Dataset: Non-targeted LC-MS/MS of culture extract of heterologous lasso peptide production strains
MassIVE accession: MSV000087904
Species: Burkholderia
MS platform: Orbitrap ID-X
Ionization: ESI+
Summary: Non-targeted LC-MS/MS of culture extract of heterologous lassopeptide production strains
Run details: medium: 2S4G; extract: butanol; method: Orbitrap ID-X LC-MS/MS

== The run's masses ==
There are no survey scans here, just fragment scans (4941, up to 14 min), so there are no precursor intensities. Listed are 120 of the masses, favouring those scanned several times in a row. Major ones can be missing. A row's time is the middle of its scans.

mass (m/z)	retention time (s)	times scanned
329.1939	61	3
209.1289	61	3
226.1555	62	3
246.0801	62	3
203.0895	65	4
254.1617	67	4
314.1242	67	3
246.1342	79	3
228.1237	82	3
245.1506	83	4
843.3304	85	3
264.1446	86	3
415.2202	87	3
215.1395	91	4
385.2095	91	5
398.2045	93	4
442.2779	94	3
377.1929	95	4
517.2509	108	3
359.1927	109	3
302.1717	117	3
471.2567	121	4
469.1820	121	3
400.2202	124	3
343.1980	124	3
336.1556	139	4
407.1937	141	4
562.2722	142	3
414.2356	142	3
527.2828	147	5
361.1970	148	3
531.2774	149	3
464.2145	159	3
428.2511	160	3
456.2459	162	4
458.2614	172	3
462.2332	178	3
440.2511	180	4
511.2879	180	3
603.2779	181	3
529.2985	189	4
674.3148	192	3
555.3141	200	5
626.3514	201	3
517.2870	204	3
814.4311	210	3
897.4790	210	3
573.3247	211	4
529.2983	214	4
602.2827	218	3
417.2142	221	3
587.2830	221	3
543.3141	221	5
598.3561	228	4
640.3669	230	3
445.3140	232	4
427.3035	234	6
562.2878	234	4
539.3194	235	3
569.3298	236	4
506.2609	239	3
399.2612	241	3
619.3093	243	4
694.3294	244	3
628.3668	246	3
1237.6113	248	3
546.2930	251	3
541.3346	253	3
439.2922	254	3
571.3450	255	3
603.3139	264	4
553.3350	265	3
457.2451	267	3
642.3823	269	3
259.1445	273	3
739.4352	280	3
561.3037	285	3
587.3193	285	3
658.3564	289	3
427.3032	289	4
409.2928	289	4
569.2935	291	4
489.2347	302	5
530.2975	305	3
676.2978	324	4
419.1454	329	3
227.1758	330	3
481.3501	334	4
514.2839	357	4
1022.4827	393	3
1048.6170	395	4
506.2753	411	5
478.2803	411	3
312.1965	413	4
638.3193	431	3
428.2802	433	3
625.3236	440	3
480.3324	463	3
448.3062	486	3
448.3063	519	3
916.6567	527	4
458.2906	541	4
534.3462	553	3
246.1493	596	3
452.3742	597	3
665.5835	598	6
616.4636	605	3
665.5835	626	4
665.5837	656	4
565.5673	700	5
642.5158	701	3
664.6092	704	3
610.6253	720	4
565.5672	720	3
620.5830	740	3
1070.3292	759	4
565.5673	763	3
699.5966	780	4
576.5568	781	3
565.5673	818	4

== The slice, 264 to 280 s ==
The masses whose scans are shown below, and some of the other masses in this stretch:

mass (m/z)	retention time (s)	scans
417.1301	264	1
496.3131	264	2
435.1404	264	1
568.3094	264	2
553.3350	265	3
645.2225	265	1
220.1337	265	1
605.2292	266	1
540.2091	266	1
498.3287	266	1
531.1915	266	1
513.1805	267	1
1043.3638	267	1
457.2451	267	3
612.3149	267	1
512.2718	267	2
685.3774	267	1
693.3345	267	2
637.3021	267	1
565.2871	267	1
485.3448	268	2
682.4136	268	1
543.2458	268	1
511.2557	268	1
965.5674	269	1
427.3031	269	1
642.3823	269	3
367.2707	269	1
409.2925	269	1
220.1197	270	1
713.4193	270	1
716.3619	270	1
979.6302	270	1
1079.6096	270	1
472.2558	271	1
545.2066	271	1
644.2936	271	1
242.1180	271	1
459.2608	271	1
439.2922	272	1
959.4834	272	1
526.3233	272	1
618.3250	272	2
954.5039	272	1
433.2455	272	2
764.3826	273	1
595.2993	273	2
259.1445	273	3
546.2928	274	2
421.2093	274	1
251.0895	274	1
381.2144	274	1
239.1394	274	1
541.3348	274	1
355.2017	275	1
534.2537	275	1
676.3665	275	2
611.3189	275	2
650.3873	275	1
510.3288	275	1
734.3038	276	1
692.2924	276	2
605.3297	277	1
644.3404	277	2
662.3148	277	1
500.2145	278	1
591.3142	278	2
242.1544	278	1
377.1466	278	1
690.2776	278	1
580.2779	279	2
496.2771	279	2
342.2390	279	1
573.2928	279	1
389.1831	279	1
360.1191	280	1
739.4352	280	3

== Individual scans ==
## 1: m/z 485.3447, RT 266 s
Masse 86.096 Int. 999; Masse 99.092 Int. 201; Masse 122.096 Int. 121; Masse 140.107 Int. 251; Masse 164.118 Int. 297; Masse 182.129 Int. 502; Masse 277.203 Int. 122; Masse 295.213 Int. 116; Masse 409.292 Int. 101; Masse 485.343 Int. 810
C23H45N6O5+; most likely C23H44N6O5 as [M+H]+. No structure assigned. Class: Carboxylic acids and derivatives.
Assigned peaks:
  485.343 C23H45N6O5+ precursor
  409.292 C20H37N6O3+ (loss of C3H8O2)
  295.213 C15H27N4O2+
  277.203 C15H25N4O+
  182.129 C9H16N3O+
  164.118 C9H14N3+
  140.107 C8H14NO+
  122.096 C8H12N+
  99.092 C5H11N2+
  86.096 C5H12N+

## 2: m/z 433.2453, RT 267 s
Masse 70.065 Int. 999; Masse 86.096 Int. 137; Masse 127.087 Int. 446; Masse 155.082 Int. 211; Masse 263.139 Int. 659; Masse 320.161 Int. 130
C22H33N4O5+; most likely C22H32N4O5 as [M+H]+. No structure assigned. Class: Polypeptides.
Assigned peaks:
  320.161 C16H22N3O4+
  263.139 C14H19N2O3+
  155.082 C7H11N2O2+
  127.087 C6H11N2O+
  86.096 C5H12N+
  70.065 C4H8N+

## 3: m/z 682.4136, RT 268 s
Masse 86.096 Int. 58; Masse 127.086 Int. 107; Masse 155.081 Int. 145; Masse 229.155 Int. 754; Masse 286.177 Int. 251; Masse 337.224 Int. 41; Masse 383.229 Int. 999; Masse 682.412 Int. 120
Low-mass fragments fit 155.081 C7H11N2O2+, 127.086 C6H11N2O+, 86.096 C5H12N+. No confident formula. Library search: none.

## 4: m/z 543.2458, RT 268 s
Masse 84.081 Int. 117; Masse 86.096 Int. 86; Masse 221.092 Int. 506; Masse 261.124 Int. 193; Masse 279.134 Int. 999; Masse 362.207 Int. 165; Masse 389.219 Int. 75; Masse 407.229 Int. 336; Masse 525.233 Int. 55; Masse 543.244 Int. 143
C27H35N4O8+; most likely C27H34N4O8 as [M+H]+. No structure assigned.
Assigned peaks:
  543.244 C27H35N4O8+ precursor
  525.233 C27H33N4O7+ (loss of H2O)
  407.229 C20H31N4O5+
  389.219 C20H29N4O4+
  362.207 C19H28N3O4+
  279.134 C14H19N2O4+
  261.124 C14H17N2O3+
  221.092 C11H13N2O3+
  86.096 C5H12N+
  84.081 C5H10N+

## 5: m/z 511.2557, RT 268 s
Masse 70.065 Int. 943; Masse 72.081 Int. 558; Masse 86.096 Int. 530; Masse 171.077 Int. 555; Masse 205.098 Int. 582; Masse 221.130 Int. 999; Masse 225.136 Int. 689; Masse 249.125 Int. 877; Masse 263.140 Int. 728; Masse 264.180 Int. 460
Ion formula probably C27H35N4O6+.
Assigned peaks:
  264.180 C12H26NO5+
  263.140 C14H19N2O3+
  225.136 C10H17N4O2+
  221.130 C12H17N2O2+
  205.098 C11H13N2O2+
  171.077 C7H11N2O3+
  86.096 C5H12N+
  72.081 C4H10N+
  70.065 C4H8N+

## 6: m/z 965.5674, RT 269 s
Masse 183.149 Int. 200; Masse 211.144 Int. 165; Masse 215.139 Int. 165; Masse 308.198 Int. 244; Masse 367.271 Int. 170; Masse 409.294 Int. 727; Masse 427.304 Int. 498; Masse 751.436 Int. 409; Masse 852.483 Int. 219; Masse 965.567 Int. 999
[M+H]+ of C45H76N10O13; a weak lead is CCC(C)C(N)C(=O)N1CCCC1C(=O)N1CCCC1C(=O)NC(CC(C)C)C(=O)NC(C(=O)NC(CCC(N)=O)C(=O)NC(C(=O)N1CCCC1C(=O)NC(C(=O)O)C(C)C)C(C)O)C(C)O or something close to it. Class: Polypeptides.
Chance of each structure for C45H76N10O13 [M+H]+:
  CCC(C)C(N)C(=O)N1CCCC1C(=O)N1CCCC1C(=O)NC(CC(C)C)C(=O)NC(C(=O)NC(CCC(N)=O)C(=O)NC(C(=O)N1CCCC1C(=O)NC(C(=O)O)C(C)C)C(C)O)C(C)O, p=0.10
  not listed, p=0.90
Assigned peaks:
  965.567 C45H77N10O13+ precursor
  852.483 C39H66N9O12+
  367.271 C19H35N4O3+
  308.198 C16H26N3O3+
  215.139 C10H19N2O3+
  211.144 C11H19N2O2+
  183.149 C10H19N2O+

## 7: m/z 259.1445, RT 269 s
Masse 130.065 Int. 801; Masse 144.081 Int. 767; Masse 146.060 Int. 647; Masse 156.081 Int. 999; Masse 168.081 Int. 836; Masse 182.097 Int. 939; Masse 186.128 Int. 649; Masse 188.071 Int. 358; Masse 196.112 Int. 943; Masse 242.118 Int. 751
C15H19N2O2+; most likely C15H18N2O2 as [M+H]+. No structure assigned.
Chance of each structure for C15H18N2O2 [M+H]+:
  CCCC1NC(C(=O)O)Cc2c1[nH]c1ccccc21, p=0.29
  CCC1(C)NC(C(=O)O)Cc2c1[nH]c1ccccc21, p=0.09
  CC(C)C1NC(C(=O)O)Cc2c1[nH]c1ccccc21, p=0.05
  not listed, p=0.57
Assigned peaks:
  242.118 C15H16NO2+ (loss of NH3)
  196.112 C14H14N+ (loss of CH5NO2)
  188.071 C11H10NO2+ (loss of C4H9N)
  186.128 C13H16N+ (loss of C2H3NO2)
  182.097 C13H12N+ (loss of C2H7NO2)
  168.081 C12H10N+ (loss of C3H9NO2)
  156.081 C11H10N+
  146.060 C9H8NO+
  144.081 C10H10N+
  130.065 C9H8N+

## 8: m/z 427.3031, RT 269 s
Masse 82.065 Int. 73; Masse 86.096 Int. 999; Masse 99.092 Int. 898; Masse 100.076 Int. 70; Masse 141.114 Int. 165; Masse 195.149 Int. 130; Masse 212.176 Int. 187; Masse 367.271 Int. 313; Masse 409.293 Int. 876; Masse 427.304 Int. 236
C20H38N6O4, seen as [M+H]+. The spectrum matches leupeptin, CC(=O)NC(CC(C)C)C(=O)NC(CC(C)C)C(=O)NC(C=O)CCCN=C(N)N (MSI level 2). Isomers are not excluded. (Carboxylic acids and derivatives).
Assigned peaks:
  427.304 C20H39N6O4+ precursor
  409.293 C20H37N6O3+ (loss of H2O)
  367.271 C19H35N4O3+ (loss of CH4N2O)
  212.176 C11H22N3O+
  195.149 C11H19N2O+
  141.114 C6H13N4+
  100.076 C5H10NO+
  99.092 C5H11N2+
  86.096 C5H12N+
  82.065 C5H8N+

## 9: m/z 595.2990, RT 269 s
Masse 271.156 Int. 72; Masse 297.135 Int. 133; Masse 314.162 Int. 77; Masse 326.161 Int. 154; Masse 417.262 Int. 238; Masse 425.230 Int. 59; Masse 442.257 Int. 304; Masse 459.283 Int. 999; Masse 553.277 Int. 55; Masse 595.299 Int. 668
Formula candidates: C29H47N4O5S2+, score 0.16. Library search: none.

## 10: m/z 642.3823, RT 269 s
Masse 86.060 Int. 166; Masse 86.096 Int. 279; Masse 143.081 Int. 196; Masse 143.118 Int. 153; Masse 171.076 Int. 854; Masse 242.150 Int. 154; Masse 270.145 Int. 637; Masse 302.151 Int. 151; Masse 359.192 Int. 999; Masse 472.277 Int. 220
C29H52N7O9+; most likely C29H51N7O9 as [M+H]+. No structure assigned. Class: Carboxylic acids and derivatives.
Assigned peaks:
  472.277 C21H38N5O7+
  359.192 C15H27N4O6+
  302.151 C16H20N3O3+
  270.145 C12H20N3O4+
  242.150 C11H20N3O3+
  171.076 C7H11N2O3+
  143.118 C7H15N2O+
  143.081 C6H11N2O2+
  86.096 C5H12N+
  86.060 C4H8NO+

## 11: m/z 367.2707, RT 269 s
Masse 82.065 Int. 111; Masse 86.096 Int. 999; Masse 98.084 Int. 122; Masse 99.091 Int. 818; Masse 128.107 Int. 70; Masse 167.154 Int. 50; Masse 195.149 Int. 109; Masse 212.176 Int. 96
Formula candidates: C19H35N4O3+, score 0.71. The first would be C19H34N4O3 as [M+H]+. Assuming C19H35N4O3+: fragment formulas: 212.176 C11H22N3O+, 195.149 C11H19N2O+, 167.154 C10H19N2+, 128.107 C7H14NO+, 99.091 C5H11N2+, 86.096 C5H12N+, 82.065 C5H8N+. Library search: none.

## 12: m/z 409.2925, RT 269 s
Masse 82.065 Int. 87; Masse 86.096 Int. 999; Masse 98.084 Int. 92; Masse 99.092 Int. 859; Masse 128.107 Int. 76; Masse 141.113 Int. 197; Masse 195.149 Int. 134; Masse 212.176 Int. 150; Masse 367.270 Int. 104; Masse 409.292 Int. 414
Appears at about the same time as scan 8, and the two masses fit one molecule, C20H38N6O4, as [M+H]+ there and [M+H-H2O]+ here. So this ion is probably C20H37N6O3+.
Assigned peaks:
  409.292 C20H37N6O3+ precursor
  367.270 C19H35N4O3+ (loss of CH2N2)
  212.176 C11H22N3O+
  195.149 C11H19N2O+
  141.113 C6H13N4+
  128.107 C7H14NO+
  99.092 C5H11N2+
  86.096 C5H12N+
  82.065 C5H8N+

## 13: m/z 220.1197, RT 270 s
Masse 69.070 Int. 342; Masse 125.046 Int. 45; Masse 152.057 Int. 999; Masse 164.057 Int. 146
The ion is C10H14N5O+.
Assigned peaks:
  164.057 C6H6N5O+ (loss of C4H8)
  152.057 C5H6N5O+ (loss of C5H8)
  125.046 C4H5N4O+ (loss of C6H9N)
  69.070 C5H9+

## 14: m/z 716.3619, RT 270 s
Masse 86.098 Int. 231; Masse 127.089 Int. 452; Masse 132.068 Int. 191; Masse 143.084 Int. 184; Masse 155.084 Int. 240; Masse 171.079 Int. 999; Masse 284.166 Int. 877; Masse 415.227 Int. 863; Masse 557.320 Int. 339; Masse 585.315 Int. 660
C34H50N7O10+; most likely C34H49N7O10 as [M+H]+. No structure assigned. A better scan would help confirm this.
Assigned peaks:
  585.315 C27H45N4O10+
  557.320 C26H45N4O9+
  415.227 C28H31O3+
  171.079 C10H9N3+•
  132.068 C8H8N2+•

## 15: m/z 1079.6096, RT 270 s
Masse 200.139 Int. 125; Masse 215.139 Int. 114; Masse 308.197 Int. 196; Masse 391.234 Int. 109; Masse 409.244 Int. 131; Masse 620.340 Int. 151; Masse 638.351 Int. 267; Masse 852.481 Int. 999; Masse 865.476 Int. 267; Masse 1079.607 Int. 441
[M+H]+ of C49H82N12O15; a weak lead is CCC(C)C(NC(=O)C(N)CC(N)=O)C(=O)N1CCCC1C(=O)N1CCCC1C(=O)NC(CC(C)C)C(=O)NC(C(=O)NC(CCC(N)=O)C(=O)NC(C(=O)N1CCCC1C(=O)NC(C(=O)O)C(C)C)C(C)O)C(C)O or something close to it. Class: Polypeptides.
Chance of each structure for C49H82N12O15 [M+H]+:
  CCC(C)C(NC(=O)C(N)CC(N)=O)C(=O)N1CCCC1C(=O)N1CCCC1C(=O)NC(CC(C)C)C(=O)NC(C(=O)NC(CCC(N)=O)C(=O)NC(C(=O)N1CCCC1C(=O)NC(C(=O)O)C(C)C)C(C)O)C(C)O, p=0.22
  not listed, p=0.78
Assigned peaks:
  1079.607 C49H83N12O15+ precursor
  308.197 C16H26N3O3+
  215.139 C10H19N2O3+
  200.139 C9H18N3O2+

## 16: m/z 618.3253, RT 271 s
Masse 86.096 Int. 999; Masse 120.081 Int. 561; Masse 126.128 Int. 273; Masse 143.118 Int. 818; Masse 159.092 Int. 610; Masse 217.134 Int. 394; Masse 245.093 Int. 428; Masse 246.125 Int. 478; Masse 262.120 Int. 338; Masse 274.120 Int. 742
C29H44N7O8+; most likely C29H43N7O8 as [M+H]+. No structure assigned. Class: Polypeptides.
Assigned peaks:
  274.120 C16H18O4+•
  262.120 C15H18O4+•
  246.125 C15H18O3+•
  217.134 C13H17N2O+
  159.092 C10H11N2+
  143.118 C7H15N2O+
  126.128 C8H16N+
  120.081 C8H10N+
  86.096 C5H12N+

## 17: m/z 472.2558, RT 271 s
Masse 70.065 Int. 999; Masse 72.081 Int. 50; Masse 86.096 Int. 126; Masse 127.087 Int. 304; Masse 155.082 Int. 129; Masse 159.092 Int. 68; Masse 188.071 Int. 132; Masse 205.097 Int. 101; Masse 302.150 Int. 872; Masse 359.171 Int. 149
C24H34N5O5+; most likely C24H33N5O5 as [M+H]+. No structure assigned. Class: Polypeptides.
Chance of each structure for C24H33N5O5 [M+H]+:
  CC(C)CC(N)C(=O)NCC(=O)N1CCCC1C(=O)NC(Cc1c[nH]c2ccccc12)C(=O)O (in silico), p=0.17
  CCC(C)C(N)C(=O)NCC(=O)N1CCCC1C(=O)NC(Cc1c[nH]c2ccccc12)C(=O)O (in silico), p=0.03
  not listed, p=0.80
Assigned peaks:
  359.171 C18H23N4O4+
  302.150 C16H20N3O3+
  205.097 C11H13N2O2+
  188.071 C11H10NO2+
  159.092 C10H11N2+
  155.082 C7H11N2O2+
  127.087 C6H11N2O+
  86.096 C5H12N+
  72.081 C4H10N+
  70.065 C4H8N+

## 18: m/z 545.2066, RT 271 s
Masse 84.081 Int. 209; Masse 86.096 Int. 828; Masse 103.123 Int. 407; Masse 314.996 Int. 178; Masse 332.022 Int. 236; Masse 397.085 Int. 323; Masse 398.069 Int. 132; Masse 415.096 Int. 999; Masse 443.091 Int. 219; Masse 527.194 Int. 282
Formula C27H25FN8O4 ([M+H]+), rings plus double bonds: 19. No structure assigned.
Assigned peaks:
  527.194 C27H24FN8O3+ (loss of H2O)
  443.091 C22H12FN6O4+
  415.096 C21H12FN6O3+
  397.085 C21H10FN6O2+
  103.123 C5H15N2+
  86.096 C5H12N+
  84.081 C5H10N+

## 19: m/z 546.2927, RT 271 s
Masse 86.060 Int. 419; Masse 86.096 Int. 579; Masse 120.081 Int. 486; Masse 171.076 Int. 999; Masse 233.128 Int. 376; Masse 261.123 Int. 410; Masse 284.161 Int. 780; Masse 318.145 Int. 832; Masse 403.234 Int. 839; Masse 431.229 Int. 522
C27H40N5O7+; most likely C27H39N5O7 as [M+H]+. No structure assigned.
Assigned peaks:
  431.229 C22H31N4O5+
  403.234 C21H31N4O4+
  318.145 C16H20N3O4+
  284.161 C13H22N3O4+
  261.123 C14H17N2O3+
  233.128 C13H17N2O2+
  171.076 C7H11N2O3+
  120.081 C8H10N+
  86.096 C5H12N+
  86.060 C4H8NO+

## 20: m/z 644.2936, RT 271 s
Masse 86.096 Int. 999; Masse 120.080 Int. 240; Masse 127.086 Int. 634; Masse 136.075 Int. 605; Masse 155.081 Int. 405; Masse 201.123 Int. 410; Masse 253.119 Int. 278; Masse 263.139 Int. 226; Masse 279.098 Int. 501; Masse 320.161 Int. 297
Low-mass fragments fit 155.081 C7H11N2O2+, 136.075 C8H10NO+, 127.086 C6H11N2O+, 120.080 C8H10N+, 86.096 C5H12N+. Commonly read as 136.075 (tyrosine immonium), 120.080 (phenylalanine immonium), 86.096 (leucine or isoleucine immonium), though other structures fit. No confident formula. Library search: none.

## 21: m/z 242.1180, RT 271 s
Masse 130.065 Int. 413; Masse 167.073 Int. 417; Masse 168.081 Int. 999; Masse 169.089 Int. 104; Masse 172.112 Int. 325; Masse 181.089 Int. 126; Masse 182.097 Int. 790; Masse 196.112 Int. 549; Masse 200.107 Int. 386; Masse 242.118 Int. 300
Elutes with scan 7, and the two masses fit one molecule, C15H18N2O2, as [M+H]+ there and [M+H-NH3]+ here. That would make the ion C15H16NO2+.
Assigned peaks:
  242.118 C15H16NO2+ precursor
  200.107 C13H14NO+ (loss of C2H2O)
  196.112 C14H14N+ (loss of CH2O2)
  182.097 C13H12N+ (loss of C2H4O2)
  181.089 C13H11N+•
  172.112 C12H14N+ (loss of C3H2O2)
  169.089 C12H11N+•
  168.081 C12H10N+ (loss of C3H6O2)
  167.073 C12H9N+•
  130.065 C9H8N+

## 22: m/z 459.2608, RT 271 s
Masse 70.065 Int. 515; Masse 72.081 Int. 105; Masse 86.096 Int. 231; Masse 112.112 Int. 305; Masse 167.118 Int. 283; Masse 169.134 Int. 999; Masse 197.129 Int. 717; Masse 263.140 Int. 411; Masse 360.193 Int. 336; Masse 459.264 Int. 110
Low-mass fragments fit 169.134 C9H17N2O+, 167.118 C9H15N2O+, 112.112 C7H14N+, 86.096 C5H12N+, 72.081 C4H10N+, 70.065 C4H8N+. Commonly read as 86.096 (leucine or isoleucine immonium), 70.065 (proline immonium), though other structures fit. Formula candidates: C24H35N4O5+, score 0.23. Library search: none. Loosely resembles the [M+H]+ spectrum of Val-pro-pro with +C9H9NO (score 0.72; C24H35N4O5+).

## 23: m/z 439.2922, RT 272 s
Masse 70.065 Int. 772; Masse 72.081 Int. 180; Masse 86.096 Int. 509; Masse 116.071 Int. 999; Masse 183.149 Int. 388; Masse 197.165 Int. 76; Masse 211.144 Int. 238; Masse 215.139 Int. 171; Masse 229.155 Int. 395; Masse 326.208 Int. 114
C22H39N4O5+; most likely C22H38N4O5 as [M+H]+. No structure assigned.
Assigned peaks:
  326.208 C16H28N3O4+
  229.155 C11H21N2O3+
  215.139 C10H19N2O3+
  211.144 C11H19N2O2+
  197.165 C11H21N2O+
  183.149 C10H19N2O+
  116.071 C5H10NO2+
  86.096 C5H12N+
  72.081 C4H10N+
  70.065 C4H8N+

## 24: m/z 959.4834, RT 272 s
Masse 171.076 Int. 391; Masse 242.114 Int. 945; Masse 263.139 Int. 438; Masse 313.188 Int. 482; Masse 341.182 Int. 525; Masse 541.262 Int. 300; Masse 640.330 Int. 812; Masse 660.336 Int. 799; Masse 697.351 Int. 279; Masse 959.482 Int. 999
Ion formula probably C44H67N10O14+.
Assigned peaks:
  959.482 C44H67N10O14+ precursor
  263.139 C14H19N2O3+
  242.114 C10H16N3O4+
  171.076 C7H11N2O3+

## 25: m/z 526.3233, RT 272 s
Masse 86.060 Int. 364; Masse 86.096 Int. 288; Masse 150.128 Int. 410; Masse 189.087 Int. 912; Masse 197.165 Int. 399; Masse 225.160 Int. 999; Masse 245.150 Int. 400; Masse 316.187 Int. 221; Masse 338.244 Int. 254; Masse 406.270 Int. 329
Low-mass fragments fit 150.128 C10H16N+, 86.096 C5H12N+, 86.060 C4H8NO+. Commonly read as 86.096 (leucine or isoleucine immonium), though other structures fit. No confident formula. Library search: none.

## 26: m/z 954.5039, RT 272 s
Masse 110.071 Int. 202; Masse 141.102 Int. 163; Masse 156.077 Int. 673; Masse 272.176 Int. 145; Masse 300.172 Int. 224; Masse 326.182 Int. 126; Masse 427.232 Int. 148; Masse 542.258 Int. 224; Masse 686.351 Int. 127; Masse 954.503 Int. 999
Low-mass fragments fit 156.077 C6H10N3O2+, 141.102 C7H13N2O+, 110.071 C5H8N3+. Commonly read as 110.071 (histidine immonium), though other structures fit. No confident formula. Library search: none.

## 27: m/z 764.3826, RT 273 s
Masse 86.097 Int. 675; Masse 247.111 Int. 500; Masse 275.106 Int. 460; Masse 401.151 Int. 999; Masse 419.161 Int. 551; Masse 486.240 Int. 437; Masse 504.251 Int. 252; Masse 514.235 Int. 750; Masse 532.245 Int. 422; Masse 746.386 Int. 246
Low-mass fragments fit 86.097 C5H12N+. Commonly read as 86.097 (leucine or isoleucine immonium), though other structures fit. No confident formula. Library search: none.

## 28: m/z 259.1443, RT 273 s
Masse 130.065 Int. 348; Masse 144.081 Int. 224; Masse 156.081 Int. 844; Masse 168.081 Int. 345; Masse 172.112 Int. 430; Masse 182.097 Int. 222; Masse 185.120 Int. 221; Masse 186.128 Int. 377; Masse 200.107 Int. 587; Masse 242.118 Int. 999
The ion is C15H19N2O2+.
Assigned peaks:
  242.118 C15H16NO2+ (loss of NH3)
  200.107 C13H14NO+ (loss of C2H5NO)
  186.128 C13H16N+ (loss of C2H3NO2)
  185.120 C13H15N+•
  182.097 C13H12N+ (loss of C2H7NO2)
  172.112 C12H14N+ (loss of C3H5NO2)
  168.081 C12H10N+ (loss of C3H9NO2)
  156.081 C11H10N+
  144.081 C10H10N+
  130.065 C9H8N+

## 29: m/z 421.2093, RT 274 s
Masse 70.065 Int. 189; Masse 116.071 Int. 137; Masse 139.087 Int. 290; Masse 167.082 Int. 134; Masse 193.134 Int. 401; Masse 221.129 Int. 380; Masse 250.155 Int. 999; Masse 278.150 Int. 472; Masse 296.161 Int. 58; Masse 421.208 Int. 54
Low-mass fragments fit 167.082 C8H11N2O2+, 139.087 C7H11N2O+, 116.071 C5H10NO2+, 70.065 C4H8N+. Commonly read as 70.065 (proline immonium), though other structures fit. Formula candidates: C20H29N4O6+, score 0.19. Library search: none.

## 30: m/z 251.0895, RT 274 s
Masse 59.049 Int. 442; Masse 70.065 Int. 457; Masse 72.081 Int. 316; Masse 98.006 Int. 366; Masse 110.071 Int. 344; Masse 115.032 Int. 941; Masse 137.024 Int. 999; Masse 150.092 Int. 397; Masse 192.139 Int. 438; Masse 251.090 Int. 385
Mass differences fit C2H8NO4P to 110.071. Low-mass fragments fit 110.071 C5H8N3+, 72.081 C4H10N+, 70.065 C4H8N+, 59.049 C3H7O+. Commonly read as 110.071 (histidine immonium), 70.065 (proline immonium), though other structures fit. No confident formula. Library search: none.

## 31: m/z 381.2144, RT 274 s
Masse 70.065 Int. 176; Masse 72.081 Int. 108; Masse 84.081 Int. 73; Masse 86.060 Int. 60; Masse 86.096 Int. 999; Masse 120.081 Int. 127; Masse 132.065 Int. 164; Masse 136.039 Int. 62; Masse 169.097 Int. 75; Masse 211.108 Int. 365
Low-mass fragments fit 169.097 C8H13N2O2+, 132.065 C5H10NO3+, 120.081 C8H10N+, 86.096 C5H12N+, 86.060 C4H8NO+, 84.081 C5H10N+, 72.081 C4H10N+, 70.065 C4H8N+. Commonly read as 86.096 (leucine or isoleucine immonium), 70.065 (proline immonium), though other structures fit. No confident formula. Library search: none.

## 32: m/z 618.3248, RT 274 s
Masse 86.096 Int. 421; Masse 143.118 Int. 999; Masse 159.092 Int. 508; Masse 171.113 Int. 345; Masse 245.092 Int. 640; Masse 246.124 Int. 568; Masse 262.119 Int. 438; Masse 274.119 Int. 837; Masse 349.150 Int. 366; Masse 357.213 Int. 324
C29H44N7O8+; most likely C29H43N7O8 as [M+H]+. No structure assigned. Class: Polypeptides.
Assigned peaks:
  357.213 C16H29N4O5+
  349.150 C16H21N4O5+
  274.119 C14H16N3O3+
  262.119 C13H16N3O3+
  246.124 C13H16N3O2+
  245.092 C13H13N2O3+
  171.113 C8H15N2O2+
  159.092 C10H11N2+
  143.118 C7H15N2O+
  86.096 C5H12N+

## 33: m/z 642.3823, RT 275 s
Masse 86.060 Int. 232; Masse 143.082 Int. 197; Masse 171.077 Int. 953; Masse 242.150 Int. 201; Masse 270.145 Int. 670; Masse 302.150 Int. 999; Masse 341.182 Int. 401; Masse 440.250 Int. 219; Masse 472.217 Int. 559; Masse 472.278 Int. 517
C29H52N7O9+; most likely C29H51N7O9 as [M+H]+. No structure assigned. Class: Carboxylic acids and derivatives.
Assigned peaks:
  472.278 C21H38N5O7+
  440.250 C20H34N5O6+
  302.150 C16H20N3O3+
  270.145 C12H20N3O4+
  242.150 C11H20N3O3+
  171.077 C7H11N2O3+
  143.082 C6H11N2O2+
  86.060 C4H8NO+

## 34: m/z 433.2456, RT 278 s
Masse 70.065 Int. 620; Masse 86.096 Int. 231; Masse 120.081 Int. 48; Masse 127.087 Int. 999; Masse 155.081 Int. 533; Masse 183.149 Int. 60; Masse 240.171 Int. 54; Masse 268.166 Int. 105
C22H33N4O5+; most likely C22H32N4O5 as [M+H]+. No structure assigned. Class: Polypeptides.
Assigned peaks:
  268.166 C13H22N3O3+
  240.171 C12H22N3O2+
  183.149 C10H19N2O+
  155.081 C7H11N2O2+
  127.087 C6H11N2O+
  120.081 C8H10N+
  86.096 C5H12N+
  70.065 C4H8N+

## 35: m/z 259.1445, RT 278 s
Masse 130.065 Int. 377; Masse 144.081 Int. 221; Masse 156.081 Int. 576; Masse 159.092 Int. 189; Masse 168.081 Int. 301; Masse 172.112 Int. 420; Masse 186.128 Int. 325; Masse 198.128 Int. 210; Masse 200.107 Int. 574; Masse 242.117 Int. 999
The ion is C15H19N2O2+.
Assigned peaks:
  242.117 C15H16NO2+ (loss of NH3)
  200.107 C13H14NO+ (loss of C2H5NO)
  198.128 C14H16N+ (loss of CH3NO2)
  186.128 C13H16N+ (loss of C2H3NO2)
  172.112 C12H14N+ (loss of C3H5NO2)
  168.081 C12H10N+ (loss of C3H9NO2)
  159.092 C10H11N2+
  156.081 C11H10N+
  144.081 C10H10N+
  130.065 C9H8N+

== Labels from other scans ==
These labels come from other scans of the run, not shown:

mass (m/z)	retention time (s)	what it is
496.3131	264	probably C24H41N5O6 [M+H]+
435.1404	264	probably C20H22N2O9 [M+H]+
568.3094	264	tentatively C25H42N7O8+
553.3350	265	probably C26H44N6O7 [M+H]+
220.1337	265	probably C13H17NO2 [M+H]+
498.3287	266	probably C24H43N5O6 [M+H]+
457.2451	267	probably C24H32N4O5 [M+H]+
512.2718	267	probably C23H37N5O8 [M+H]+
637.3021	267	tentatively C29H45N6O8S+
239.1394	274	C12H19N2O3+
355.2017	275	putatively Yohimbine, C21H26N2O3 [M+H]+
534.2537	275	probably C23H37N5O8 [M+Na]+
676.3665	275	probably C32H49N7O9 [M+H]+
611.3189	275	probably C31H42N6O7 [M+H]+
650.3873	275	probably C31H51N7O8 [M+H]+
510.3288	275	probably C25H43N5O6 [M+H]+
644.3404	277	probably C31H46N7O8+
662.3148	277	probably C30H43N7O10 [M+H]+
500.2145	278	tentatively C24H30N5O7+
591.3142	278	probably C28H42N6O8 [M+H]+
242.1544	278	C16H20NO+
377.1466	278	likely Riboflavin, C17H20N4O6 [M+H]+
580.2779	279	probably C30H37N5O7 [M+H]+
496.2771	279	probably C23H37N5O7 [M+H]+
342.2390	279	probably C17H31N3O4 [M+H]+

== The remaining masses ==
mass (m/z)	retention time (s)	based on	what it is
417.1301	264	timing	probably [M+H-H2O]+ of the molecule that gives 435.1404 (C20H22N2O9)
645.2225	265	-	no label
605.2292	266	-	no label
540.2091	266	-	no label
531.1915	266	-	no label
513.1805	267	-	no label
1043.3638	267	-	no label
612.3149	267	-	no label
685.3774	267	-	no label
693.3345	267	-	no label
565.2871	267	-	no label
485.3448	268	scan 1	probably C23H44N6O5 [M+H]+
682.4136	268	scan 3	no label
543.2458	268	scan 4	probably C27H34N4O8 [M+H]+
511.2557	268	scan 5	tentatively C27H35N4O6+
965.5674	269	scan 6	tentatively CCC(C)C(N)C(=O)N1CCCC1C(=O)N1CCCC1C(=O)NC(CC(C)C)C(=O)NC(C(=O)NC(CCC(N)=O)C(=O)NC(C(=O)N1CCCC1C(=O)NC(C(=O)O)C(C)C)C(C)O)C(C)O or an isomer, C45H76N10O13 [M+H]+
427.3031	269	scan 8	putatively leupeptin or an isomer, C20H38N6O4 [M+H]+
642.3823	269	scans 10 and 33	probably C29H51N7O9 [M+H]+
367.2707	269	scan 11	no label
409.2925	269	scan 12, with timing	probably [M+H-H2O]+ of the molecule that gives 427.3031 (putatively leupeptin or an isomer)
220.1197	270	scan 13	C10H14N5O+
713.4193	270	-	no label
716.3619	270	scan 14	probably C34H49N7O10 [M+H]+
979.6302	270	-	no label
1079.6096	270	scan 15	tentatively CCC(C)C(NC(=O)C(N)CC(N)=O)C(=O)N1CCCC1C(=O)N1CCCC1C(=O)NC(CC(C)C)C(=O)NC(C(=O)NC(CCC(N)=O)C(=O)NC(C(=O)N1CCCC1C(=O)NC(C(=O)O)C(C)C)C(C)O)C(C)O or an isomer, C49H82N12O15 [M+H]+
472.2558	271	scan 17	probably C24H33N5O5 [M+H]+
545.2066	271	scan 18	probably C27H25FN8O4 [M+H]+
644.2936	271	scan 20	no label
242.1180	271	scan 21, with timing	probably [M+H-NH3]+ of the molecule that gives 259.1445 (C15H18N2O2)
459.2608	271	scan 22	no label
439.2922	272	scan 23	probably C22H38N4O5 [M+H]+
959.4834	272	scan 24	tentatively C44H67N10O14+
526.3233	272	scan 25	no label
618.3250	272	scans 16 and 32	probably C29H43N7O8 [M+H]+
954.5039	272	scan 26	no label
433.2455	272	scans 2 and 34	probably C22H32N4O5 [M+H]+
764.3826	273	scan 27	no label
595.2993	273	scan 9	no label
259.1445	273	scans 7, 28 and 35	probably C15H18N2O2 [M+H]+
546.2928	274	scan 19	probably C27H39N5O7 [M+H]+
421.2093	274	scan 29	no label
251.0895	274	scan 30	no label
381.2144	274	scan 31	no label
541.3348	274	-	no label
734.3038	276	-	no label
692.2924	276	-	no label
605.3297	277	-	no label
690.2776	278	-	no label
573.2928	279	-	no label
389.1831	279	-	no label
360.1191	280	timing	probably [M+H-NH3]+ of the molecule that gives 377.1466 (likely Riboflavin)
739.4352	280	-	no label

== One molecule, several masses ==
- At 264 s, 2 masses probably come from one molecule, C20H22N2O9: 435.1404 [M+H]+ and 417.1301 [M+H-H2O]+.
- At 269 s, 2 masses probably come from one molecule, putatively leupeptin or an isomer (C20H38N6O4): 427.3031 [M+H]+ and 409.2925 [M+H-H2O]+.
- At 273 s, 2 masses probably come from one molecule, C15H18N2O2: 259.1445 [M+H]+ and 242.1180 [M+H-NH3]+.
- At 278 s, 2 masses probably come from one molecule, likely Riboflavin (C17H20N4O6): 377.1466 [M+H]+ and 360.1191 [M+H-NH3]+.